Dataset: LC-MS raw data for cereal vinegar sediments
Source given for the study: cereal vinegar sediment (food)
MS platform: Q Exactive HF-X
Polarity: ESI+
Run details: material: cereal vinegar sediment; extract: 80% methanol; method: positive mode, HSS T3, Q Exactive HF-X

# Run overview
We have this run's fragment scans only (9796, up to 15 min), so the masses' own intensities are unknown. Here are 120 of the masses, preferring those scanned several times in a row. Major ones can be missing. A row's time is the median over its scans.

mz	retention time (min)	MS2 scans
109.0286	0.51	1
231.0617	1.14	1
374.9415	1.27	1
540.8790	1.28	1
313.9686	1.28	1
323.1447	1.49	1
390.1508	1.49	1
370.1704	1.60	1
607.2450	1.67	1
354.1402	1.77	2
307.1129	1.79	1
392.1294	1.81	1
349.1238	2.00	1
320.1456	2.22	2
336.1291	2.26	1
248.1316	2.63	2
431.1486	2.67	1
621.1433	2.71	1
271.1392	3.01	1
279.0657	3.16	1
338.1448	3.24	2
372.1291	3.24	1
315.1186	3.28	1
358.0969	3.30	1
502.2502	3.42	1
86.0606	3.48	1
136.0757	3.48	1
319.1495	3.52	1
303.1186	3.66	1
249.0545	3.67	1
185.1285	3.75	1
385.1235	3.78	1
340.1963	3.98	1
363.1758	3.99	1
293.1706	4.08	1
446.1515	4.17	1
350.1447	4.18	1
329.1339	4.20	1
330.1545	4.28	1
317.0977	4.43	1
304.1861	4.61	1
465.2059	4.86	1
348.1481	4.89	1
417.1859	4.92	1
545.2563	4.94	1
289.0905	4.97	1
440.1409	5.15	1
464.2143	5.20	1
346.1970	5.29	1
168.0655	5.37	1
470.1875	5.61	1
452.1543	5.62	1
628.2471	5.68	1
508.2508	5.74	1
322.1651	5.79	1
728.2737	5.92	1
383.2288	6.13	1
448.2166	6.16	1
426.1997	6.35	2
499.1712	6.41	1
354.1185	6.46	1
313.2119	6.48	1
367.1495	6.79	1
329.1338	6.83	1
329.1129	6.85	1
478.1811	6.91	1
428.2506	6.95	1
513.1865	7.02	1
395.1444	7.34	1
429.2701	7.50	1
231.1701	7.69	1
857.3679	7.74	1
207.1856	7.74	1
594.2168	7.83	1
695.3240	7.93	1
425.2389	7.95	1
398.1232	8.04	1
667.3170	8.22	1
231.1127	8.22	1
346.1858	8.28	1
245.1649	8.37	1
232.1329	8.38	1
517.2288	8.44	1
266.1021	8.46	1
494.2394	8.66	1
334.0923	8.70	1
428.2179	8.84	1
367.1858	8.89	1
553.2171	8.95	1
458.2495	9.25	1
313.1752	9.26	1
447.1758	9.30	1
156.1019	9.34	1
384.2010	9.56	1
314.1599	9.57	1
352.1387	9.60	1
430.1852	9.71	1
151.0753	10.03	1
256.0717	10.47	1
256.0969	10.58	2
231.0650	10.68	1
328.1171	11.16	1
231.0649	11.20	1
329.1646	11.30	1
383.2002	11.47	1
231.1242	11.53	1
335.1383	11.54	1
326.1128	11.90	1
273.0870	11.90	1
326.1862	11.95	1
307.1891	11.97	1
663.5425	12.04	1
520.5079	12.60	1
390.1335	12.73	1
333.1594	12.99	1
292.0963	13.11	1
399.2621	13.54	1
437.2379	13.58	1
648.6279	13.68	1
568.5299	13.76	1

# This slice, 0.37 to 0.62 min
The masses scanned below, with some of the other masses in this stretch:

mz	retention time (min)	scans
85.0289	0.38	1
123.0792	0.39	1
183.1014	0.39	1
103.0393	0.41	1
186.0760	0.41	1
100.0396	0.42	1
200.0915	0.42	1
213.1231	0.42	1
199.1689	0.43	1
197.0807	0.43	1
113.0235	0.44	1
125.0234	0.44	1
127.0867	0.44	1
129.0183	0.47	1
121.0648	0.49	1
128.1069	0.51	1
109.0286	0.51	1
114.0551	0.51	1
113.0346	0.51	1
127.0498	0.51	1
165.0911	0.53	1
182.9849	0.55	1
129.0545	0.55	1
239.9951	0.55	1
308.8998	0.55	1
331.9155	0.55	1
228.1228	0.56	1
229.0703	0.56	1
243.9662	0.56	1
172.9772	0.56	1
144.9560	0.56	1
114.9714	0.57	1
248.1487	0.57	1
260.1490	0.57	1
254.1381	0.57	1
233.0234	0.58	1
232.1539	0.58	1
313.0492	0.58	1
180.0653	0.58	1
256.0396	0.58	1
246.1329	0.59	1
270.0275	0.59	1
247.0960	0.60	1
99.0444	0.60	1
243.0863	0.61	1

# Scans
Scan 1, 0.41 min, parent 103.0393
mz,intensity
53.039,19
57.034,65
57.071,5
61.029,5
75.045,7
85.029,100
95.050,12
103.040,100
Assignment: Ion C4H7O3+, likely [M+H]+ of C4H6O3; structure open. (p = 0.97).
Candidates for C4H6O3 [M+H]+, with the chance of each: 2-Oxobutyric acid, CCC(=O)C(=O)O (0.12); 3-hydroxy-2-methoxyprop-2-enal, COC(C=O)=CO (0.10); Methyl pyruvate, COC(=O)C(C)=O (0.05); Acetoacetic acid, CC(=O)CC(=O)O (0.04); something else (0.69)
Peak formulas, by exact mass: 57.034 C3H5O+ (loss of CH2O2); 61.029 C2H5O2+ (loss of C2H2O); 75.045 C3H7O2+ (loss of CO); 85.029 C4H5O2+ (loss of H2O); 103.040 C4H7O3+ (precursor)

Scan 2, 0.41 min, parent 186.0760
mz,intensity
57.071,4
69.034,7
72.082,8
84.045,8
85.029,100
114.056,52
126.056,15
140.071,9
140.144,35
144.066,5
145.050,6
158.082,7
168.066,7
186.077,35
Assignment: The ion is C8H12NO4+. (p = 0.99).
Peak formulas, by exact mass: 57.071 C4H9+; 69.034 C4H5O+; 72.082 C4H10N+; 84.045 C4H6NO+; 85.029 C4H5O2+; 114.056 C5H8NO2+ (loss of C3H4O2); 126.056 C6H8NO2+ (loss of C2H4O2); 140.071 C7H10NO2+ (loss of CH2O2); 144.066 C6H10NO3+ (loss of C2H2O); 145.050 C6H9O4+ (loss of C2H3N); 158.082 C7H12NO3+ (loss of CO); 168.066 C8H10NO3+ (loss of H2O); 186.077 C8H12NO4+ (precursor)

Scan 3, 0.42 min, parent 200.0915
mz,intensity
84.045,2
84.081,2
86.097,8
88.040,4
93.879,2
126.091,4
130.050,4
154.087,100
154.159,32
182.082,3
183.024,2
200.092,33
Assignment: The ion is C9H14NO4+. (p = 1.00).
Peak formulas, by exact mass: 86.097 C5H12N+; 130.050 C5H8NO3+ (loss of C4H6O); 154.087 C8H12NO2+ (loss of CH2O2); 200.092 C9H14NO4+ (precursor)

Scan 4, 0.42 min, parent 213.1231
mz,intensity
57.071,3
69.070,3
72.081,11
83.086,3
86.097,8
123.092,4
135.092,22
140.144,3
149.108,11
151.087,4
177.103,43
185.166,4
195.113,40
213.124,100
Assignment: Ion C10H17N2O3+, likely [M+H]+ of C10H16N2O3; structure open. (p = 0.96).
Candidates for C10H16N2O3 [M+H]+, with the chance of each: Cc1cnc(C)c(CC(O)C(O)CO)n1 (in silico) (0.08); 4-(5,6-dimethylpyrazin-2-yl)butane-1,2,3-triol, Cc1ncc(CC(O)C(O)CO)nc1C (0.07); Cc1cnc(CC(O)C(O)CO)c(C)n1 (in silico) (0.04); something else (0.81)
Peak formulas, by exact mass: 57.071 C4H9+; 69.070 C5H9+; 72.081 C4H10N+; 83.086 C6H11+; 86.097 C5H12N+; 123.092 C7H11N2+ (loss of C3H6O3); 135.092 C8H11N2+ (loss of C2H6O3); 149.108 C9H13N2+ (loss of CH2O2 + H2O); 151.087 C8H11N2O+ (loss of C2H6O2); 177.103 C10H13N2O+ (loss of 2 H2O); 195.113 C10H15N2O2+ (loss of H2O); 213.124 C10H17N2O3+ (precursor)

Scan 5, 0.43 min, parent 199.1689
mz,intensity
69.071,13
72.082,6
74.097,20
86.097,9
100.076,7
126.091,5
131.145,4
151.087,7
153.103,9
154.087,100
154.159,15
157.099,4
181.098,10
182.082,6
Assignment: Tentative composition C12H23O2+. The call may need more than this one scan. Much of the strong signal is not assigned to this ion.

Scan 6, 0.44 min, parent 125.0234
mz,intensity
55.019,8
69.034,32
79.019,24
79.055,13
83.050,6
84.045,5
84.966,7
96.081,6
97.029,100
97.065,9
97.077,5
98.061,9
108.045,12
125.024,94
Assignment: Ion C6H5O3+, likely [M+H]+ of C6H4O3; structure open. (p = 0.71).
Candidates for C6H4O3 [M+H]+, with the chance of each: 2,5-Furandicarboxaldehyde, O=Cc1ccc(C=O)o1 (0.12); 6-oxopyran-3-carbaldehyde, O=Cc1ccc(=O)oc1 (0.04); 2-(5-oxofuran-2-ylidene)acetaldehyde, O=CC=C1C=CC(=O)O1 (0.04); 7,8-dioxabicyclo[4.2.0]octa-1,3,5-trien-2-ol, Oc1cccc2ooc12 (0.03); something else (0.77)
Peak formulas, by exact mass: 55.019 C3H3O+ (loss of C3H2O2); 69.034 C4H5O+ (loss of C2O2); 79.019 C5H3O+ (loss of CH2O2); 97.029 C5H5O2+ (loss of CO); 125.024 C6H5O3+ (precursor)

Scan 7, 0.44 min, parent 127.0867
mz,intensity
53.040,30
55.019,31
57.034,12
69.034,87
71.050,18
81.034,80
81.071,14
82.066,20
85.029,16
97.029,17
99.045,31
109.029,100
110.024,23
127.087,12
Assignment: Ion C6H11N2O+, likely [M+H]+ of C6H10N2O; structure open. (p = 0.84).
Peak formulas, by exact mass: 53.040 C4H5+ (loss of C2H6N2O); 55.019 C3H3O+ (loss of C3H8N2); 57.034 C3H5O+ (loss of C3H6N2); 69.034 C4H5O+ (loss of C2H6N2); 71.050 C4H7O+ (loss of C2H4N2); 81.034 C5H5O+ (loss of CH6N2); 82.066 C5H8N+ (loss of CH3NO); 127.087 C6H11N2O+ (precursor)

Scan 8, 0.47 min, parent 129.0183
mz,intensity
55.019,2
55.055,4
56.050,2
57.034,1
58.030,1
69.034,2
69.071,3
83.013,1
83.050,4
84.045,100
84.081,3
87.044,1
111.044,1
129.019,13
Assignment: Tentative composition C5H5O4+. The call may need more than this one scan. Much of the strong signal is not assigned to this ion.

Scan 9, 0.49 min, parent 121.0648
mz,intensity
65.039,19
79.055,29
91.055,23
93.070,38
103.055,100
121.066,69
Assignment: The ion is C8H9O+. (p = 1.00).
Peak formulas, by exact mass: 65.039 C5H5+ (loss of C3H4O); 79.055 C6H7+ (loss of C2H2O); 91.055 C7H7+ (loss of CH2O); 93.070 C7H9+ (loss of CO); 103.055 C8H7+ (loss of H2O); 121.066 C8H9O+ (precursor)

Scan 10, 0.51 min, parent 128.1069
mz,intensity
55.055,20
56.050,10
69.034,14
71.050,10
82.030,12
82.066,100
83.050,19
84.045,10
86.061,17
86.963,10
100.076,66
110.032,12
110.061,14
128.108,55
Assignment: Ion C7H14NO+, likely [M+H]+ of C7H13NO; structure open. (p = 0.75).
Peak formulas, by exact mass: 55.055 C4H7+ (loss of C3H7NO); 56.050 C3H6N+ (loss of C4H8O); 69.034 C4H5O+ (loss of C3H9N); 71.050 C4H7O+ (loss of C3H7N); 82.066 C5H8N+ (loss of C2H6O); 83.050 C5H7O+ (loss of C2H7N); 84.045 C4H6NO+ (loss of C3H8); 86.061 C4H8NO+ (loss of C3H6); 100.076 C5H10NO+ (loss of C2H4); 128.108 C7H14NO+ (precursor)

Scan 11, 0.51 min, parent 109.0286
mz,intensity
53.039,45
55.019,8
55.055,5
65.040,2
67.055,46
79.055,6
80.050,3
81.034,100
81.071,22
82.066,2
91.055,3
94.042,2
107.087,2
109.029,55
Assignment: The ion is C6H5O2+. (p = 1.00).
Candidates, with the chance of each: 5-Hydroxymethyl-2-furancarboxaldehyde, O=Cc1ccc(CO)o1 as [M+H-H2O]+ (0.21); 1,4-benzoquinone, O=C1C=CC(=O)C=C1 as [M+H]+ (0.04); something else (0.75)
Peak formulas, by exact mass: 53.039 C4H5+ (loss of C2O2); 55.019 C3H3O+ (loss of C3H2O); 81.034 C5H5O+ (loss of CO); 109.029 C6H5O2+ (precursor)

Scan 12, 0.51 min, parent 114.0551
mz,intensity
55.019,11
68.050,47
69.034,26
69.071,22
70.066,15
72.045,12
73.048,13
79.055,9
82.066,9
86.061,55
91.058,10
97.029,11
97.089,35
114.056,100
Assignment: The ion is C5H8NO2+. (p = 1.00).
Peak formulas, by exact mass: 55.019 C3H3O+ (loss of C2H5NO); 68.050 C4H6N+ (loss of CH2O2); 69.034 C4H5O+ (loss of CH3NO); 70.066 C4H8N+ (loss of CO2); 72.045 C3H6NO+ (loss of C2H2O); 86.061 C4H8NO+ (loss of CO); 97.029 C5H5O2+ (loss of NH3); 114.056 C5H8NO2+ (precursor)

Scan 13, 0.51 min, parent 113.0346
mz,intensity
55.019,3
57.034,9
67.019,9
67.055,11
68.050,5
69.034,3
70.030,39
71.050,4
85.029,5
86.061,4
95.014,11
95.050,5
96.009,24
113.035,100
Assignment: Likely Uracil, O=c1cc[nH]c(=O)[nH]1 (C4H4N2O2, [M+H]+). (p = 0.74).
Candidates for C4H4N2O2 [M+H]+, with the chance of each: Uracil, O=c1cc[nH]c(=O)[nH]1 (0.74); something else (0.26)
Peak formulas, by exact mass: 55.019 C3H3O+ (loss of CH2N2O); 57.034 C3H5O+ (loss of CN2O); 70.030 C3H4NO+ (loss of HNCO); 96.009 C4H2NO2+ (loss of NH3); 113.035 C4H5N2O2+ (precursor)

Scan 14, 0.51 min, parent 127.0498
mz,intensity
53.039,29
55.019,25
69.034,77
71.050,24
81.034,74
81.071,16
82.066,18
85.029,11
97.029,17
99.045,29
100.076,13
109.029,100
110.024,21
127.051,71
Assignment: Ion C5H7N2O2+, likely [M+H]+ of C5H6N2O2; structure open.

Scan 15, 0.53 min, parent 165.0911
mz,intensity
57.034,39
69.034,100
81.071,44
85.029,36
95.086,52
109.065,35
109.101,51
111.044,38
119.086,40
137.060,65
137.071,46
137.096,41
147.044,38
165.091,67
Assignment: The ion is C10H13O2+. (p = 1.00).
Candidates for C10H12O2 [M+H]+, with the chance of each: Eugenol, C=CCc1ccc(O)c(OC)c1 (0.16); Deca-2-ene-4,6-diyne-1,8-diol, CCC(O)C#CC#CC=CCO (0.03); something else (0.81)
Peak formulas, by exact mass: 57.034 C3H5O+; 69.034 C4H5O+ (loss of C6H8O); 81.071 C6H9+ (loss of C4H4O2); 85.029 C4H5O2+ (loss of C6H8); 95.086 C7H11+ (loss of C3H2O2); 109.065 C7H9O+ (loss of C3H4O); 109.101 C8H13+ (loss of C2O2); 111.044 C6H7O2+ (loss of C4H6); 119.086 C9H11+ (loss of CH2O2); 137.060 C8H9O2+ (loss of C2H4); 137.096 C9H13O+ (loss of CO); 165.091 C10H13O2+ (precursor)

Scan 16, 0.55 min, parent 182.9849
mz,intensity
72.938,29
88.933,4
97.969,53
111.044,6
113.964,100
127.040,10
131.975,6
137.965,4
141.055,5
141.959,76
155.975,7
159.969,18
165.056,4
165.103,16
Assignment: Likely inorganic or metal-containing ion. (p = 0.80)

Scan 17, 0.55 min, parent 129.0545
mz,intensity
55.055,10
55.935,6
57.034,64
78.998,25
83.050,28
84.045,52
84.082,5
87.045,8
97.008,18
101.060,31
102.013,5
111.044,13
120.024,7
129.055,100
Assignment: The ion is C6H9O3+. (p = 0.99).
Peak formulas, by exact mass: 55.055 C4H7+ (loss of C2H2O3); 57.034 C3H5O+ (loss of C3H4O2); 83.050 C5H7O+ (loss of CH2O2); 87.045 C4H7O2+ (loss of C2H2O); 101.060 C5H9O2+ (loss of CO); 111.044 C6H7O2+ (loss of H2O); 129.055 C6H9O3+ (precursor)

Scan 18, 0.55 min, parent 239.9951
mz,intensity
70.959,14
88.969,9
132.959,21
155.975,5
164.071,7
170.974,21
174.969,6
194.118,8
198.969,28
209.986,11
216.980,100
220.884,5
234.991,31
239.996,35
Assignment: Likely inorganic or metal-containing ion. (p = 0.80)

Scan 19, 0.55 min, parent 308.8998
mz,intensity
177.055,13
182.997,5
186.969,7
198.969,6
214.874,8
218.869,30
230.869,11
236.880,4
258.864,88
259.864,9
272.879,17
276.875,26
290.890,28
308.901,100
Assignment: Likely inorganic or metal-containing ion. (p = 0.80)

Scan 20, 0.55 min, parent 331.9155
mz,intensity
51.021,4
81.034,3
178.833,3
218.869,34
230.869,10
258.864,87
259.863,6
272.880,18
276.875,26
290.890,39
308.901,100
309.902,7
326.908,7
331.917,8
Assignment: Likely inorganic or metal-containing ion. (p = 0.80)

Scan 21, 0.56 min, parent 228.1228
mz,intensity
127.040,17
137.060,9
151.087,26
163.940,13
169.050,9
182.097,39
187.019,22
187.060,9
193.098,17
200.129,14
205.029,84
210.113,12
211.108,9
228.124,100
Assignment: Tentative composition C11H18NO4+. This scan alone may not settle the call.

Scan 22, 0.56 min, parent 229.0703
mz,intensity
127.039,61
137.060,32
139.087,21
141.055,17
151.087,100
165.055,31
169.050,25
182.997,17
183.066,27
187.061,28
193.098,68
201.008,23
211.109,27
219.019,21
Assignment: Tentative composition C10H13O6+.

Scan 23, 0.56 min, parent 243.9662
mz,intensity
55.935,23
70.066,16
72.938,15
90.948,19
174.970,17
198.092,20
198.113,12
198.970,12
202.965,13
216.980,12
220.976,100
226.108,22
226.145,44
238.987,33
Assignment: Likely inorganic or metal-containing ion. (p = 0.80)

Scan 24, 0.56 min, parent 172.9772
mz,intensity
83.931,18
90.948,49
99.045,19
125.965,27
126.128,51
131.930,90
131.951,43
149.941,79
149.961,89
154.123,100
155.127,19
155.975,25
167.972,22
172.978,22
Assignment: No confident match or formula.

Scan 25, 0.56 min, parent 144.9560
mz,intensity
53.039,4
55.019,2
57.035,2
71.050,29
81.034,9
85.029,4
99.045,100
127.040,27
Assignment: No annotation.

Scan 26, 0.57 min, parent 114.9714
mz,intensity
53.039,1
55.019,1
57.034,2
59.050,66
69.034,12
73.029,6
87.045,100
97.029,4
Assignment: Unassigned.

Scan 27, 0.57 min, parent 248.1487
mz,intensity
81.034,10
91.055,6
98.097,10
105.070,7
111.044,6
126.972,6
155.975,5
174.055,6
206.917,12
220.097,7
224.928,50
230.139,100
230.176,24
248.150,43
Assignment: The ion is C11H22NO5+. This ion alone may not settle the call. (p = 0.96).
Peak formulas, by exact mass: 81.034 C5H5O+; 91.055 C7H7+; 98.097 C6H12N+; 105.070 C8H9+; 111.044 C6H7O2+; 230.139 C11H20NO4+ (loss of H2O); 248.150 C11H22NO5+ (precursor)

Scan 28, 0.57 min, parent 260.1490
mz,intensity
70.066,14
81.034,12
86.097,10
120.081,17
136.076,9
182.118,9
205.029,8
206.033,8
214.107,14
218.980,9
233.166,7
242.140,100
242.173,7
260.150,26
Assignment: Ion C12H22NO5+, likely [M+H]+ of C12H21NO5; structure open. (p = 0.83).
Peak formulas, by exact mass: 70.066 C4H8N+; 81.034 C5H5O+; 86.097 C5H12N+; 120.081 C8H10N+; 136.076 C8H10NO+; 182.118 C10H16NO2+ (loss of C2H6O3); 242.140 C12H20NO4+ (loss of H2O); 260.150 C12H22NO5+ (precursor)

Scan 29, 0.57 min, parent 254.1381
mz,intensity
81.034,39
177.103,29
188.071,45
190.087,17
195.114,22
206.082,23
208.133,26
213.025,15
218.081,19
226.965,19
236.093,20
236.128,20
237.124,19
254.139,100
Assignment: Tentative composition C13H20NO4+. (p = 0.59).
Peak formulas, by exact mass: 81.034 C5H5O+; 188.071 C11H10NO2+; 190.087 C11H12NO2+; 206.082 C11H12NO3+; 236.128 C13H18NO3+ (loss of H2O); 254.139 C13H20NO4+ (precursor)

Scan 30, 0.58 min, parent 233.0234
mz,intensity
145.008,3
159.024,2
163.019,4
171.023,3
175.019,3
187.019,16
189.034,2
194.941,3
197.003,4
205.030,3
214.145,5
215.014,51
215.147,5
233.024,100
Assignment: Losses from the precursor: H2O to 215.014, CH2O2 to 187.019. Tentative formulas, best first: C7H9N2O5S+ 0.22.

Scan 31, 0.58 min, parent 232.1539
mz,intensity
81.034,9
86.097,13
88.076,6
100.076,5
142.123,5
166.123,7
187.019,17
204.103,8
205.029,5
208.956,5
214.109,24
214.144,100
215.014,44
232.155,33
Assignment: Tentative composition C11H22NO4+. (p = 0.78).
Peak formulas, by exact mass: 81.034 C5H5O+; 86.097 C5H12N+; 88.076 C4H10NO+; 100.076 C5H10NO+; 142.123 C8H16NO+ (loss of C3H6O3); 166.123 C10H16NO+; 214.144 C11H20NO3+ (loss of H2O); 232.155 C11H22NO4+ (precursor)

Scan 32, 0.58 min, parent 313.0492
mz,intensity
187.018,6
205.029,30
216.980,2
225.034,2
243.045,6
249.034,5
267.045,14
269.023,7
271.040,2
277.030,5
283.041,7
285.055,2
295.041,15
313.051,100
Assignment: Losses from the precursor: H2O to 295.041, CH2O to 283.041, CH2O2 to 267.045, CH2O2 + H2O to 249.034. Tentative formulas, best first: C12H13N2O6S+ 0.39.

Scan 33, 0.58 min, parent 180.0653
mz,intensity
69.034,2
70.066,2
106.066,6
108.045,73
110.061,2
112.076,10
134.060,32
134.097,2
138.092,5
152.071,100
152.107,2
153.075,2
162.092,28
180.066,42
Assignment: The ion is C9H10NO3+. This scan alone may not settle the call. (p = 0.97).
Candidates, with the chance of each: alapyridaine, CC(C(=O)[O-])[n+]1cc(O)ccc1CO as [M+H-H2O]+ (0.04); 2-[2-formyl-5-(hydroxymethyl)pyrrol-1-yl]propanoic acid, CC(C(=O)O)n1c(C=O)ccc1CO as [M+H-H2O]+ (in silico) (0.04); CC1C(=O)OCc2ccc(C=O)n21 as [M+H]+ (0.03); something else (0.89)
Peak formulas, by exact mass: 106.066 C7H8N+ (loss of C2H2O3); 108.045 C6H6NO+ (loss of C3H4O2); 134.060 C8H8NO+ (loss of CH2O2); 152.071 C8H10NO2+ (loss of CO); 180.066 C9H10NO3+ (precursor)

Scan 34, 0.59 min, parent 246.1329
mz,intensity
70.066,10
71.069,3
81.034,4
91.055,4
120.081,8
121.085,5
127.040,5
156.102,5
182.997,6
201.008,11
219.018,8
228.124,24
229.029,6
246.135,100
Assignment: Losses from the precursor: H2O to 228.124. Low-mass fragments fit 156.102 C8H14NO2+, 127.040 C6H7O3+, 120.081 C8H10N+, 91.055 C7H7+, 81.034 C5H5O+, 70.066 C4H8N+.

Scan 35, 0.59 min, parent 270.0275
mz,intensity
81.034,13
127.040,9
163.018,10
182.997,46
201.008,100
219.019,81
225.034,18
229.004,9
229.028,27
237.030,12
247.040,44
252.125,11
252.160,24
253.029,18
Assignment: Reads as iron adduct ion (FeC7H15N2O4Na+). (p = 0.64)

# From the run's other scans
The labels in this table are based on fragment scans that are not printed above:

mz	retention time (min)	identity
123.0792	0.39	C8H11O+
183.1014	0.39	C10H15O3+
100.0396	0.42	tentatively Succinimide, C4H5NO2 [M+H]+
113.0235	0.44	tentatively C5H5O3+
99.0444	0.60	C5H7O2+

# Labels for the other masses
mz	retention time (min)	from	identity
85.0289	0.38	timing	probably [M+H-H2O]+ of the molecule that gives 103.0393 (C4H6O3)
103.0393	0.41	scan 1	probably C4H6O3 [M+H]+
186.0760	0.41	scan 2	C8H12NO4+
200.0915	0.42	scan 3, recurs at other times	C9H14NO4+ (perhaps background, or a peak's tail)
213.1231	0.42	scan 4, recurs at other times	probably C10H16N2O3 [M+H]+ (perhaps background, or a peak's tail)
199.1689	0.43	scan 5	tentatively C12H23O2+ (the spectrum may be mixed)
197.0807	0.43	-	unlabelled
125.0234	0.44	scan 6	probably C6H4O3 [M+H]+
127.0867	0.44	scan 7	probably C6H10N2O [M+H]+
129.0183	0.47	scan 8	tentatively C5H5O4+ (the spectrum may be mixed)
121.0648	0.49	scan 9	C8H9O+
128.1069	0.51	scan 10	probably C7H13NO [M+H]+
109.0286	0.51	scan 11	C6H5O2+
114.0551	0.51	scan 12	C5H8NO2+
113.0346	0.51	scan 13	likely Uracil, C4H4N2O2 [M+H]+
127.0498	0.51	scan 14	probably C5H6N2O2 [M+H]+
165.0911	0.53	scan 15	C10H13O2+
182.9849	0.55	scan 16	probably an inorganic or metal-containing ion
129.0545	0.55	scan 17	C6H9O3+
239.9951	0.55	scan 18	probably an inorganic or metal-containing ion
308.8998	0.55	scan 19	probably an inorganic or metal-containing ion
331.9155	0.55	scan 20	probably an inorganic or metal-containing ion
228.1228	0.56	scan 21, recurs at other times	tentatively C11H18NO4+ (perhaps background, or a peak's tail)
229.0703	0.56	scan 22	tentatively C10H13O6+
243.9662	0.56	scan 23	probably an inorganic or metal-containing ion
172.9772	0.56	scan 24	unlabelled
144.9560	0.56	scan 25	unlabelled
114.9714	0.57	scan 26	unlabelled
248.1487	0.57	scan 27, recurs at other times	probably C11H22NO5+ (perhaps background, or a peak's tail)
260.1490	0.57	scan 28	probably C12H21NO5 [M+H]+
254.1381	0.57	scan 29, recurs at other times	tentatively C13H20NO4+ (perhaps background, or a peak's tail)
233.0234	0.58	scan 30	unlabelled
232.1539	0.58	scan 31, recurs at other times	tentatively C11H22NO4+ (perhaps background, or a peak's tail)
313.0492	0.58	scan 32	unlabelled
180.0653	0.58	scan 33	probably C9H10NO3+
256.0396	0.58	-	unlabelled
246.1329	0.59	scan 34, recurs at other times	unlabelled (perhaps background, or a peak's tail)
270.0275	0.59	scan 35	probably an iron adduct ion
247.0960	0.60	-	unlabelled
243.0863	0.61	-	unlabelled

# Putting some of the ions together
- At 0.41 min, 2 masses probably come from one molecule, C4H6O3: 103.0393 [M+H]+ and 85.0289 [M+H-H2O]+.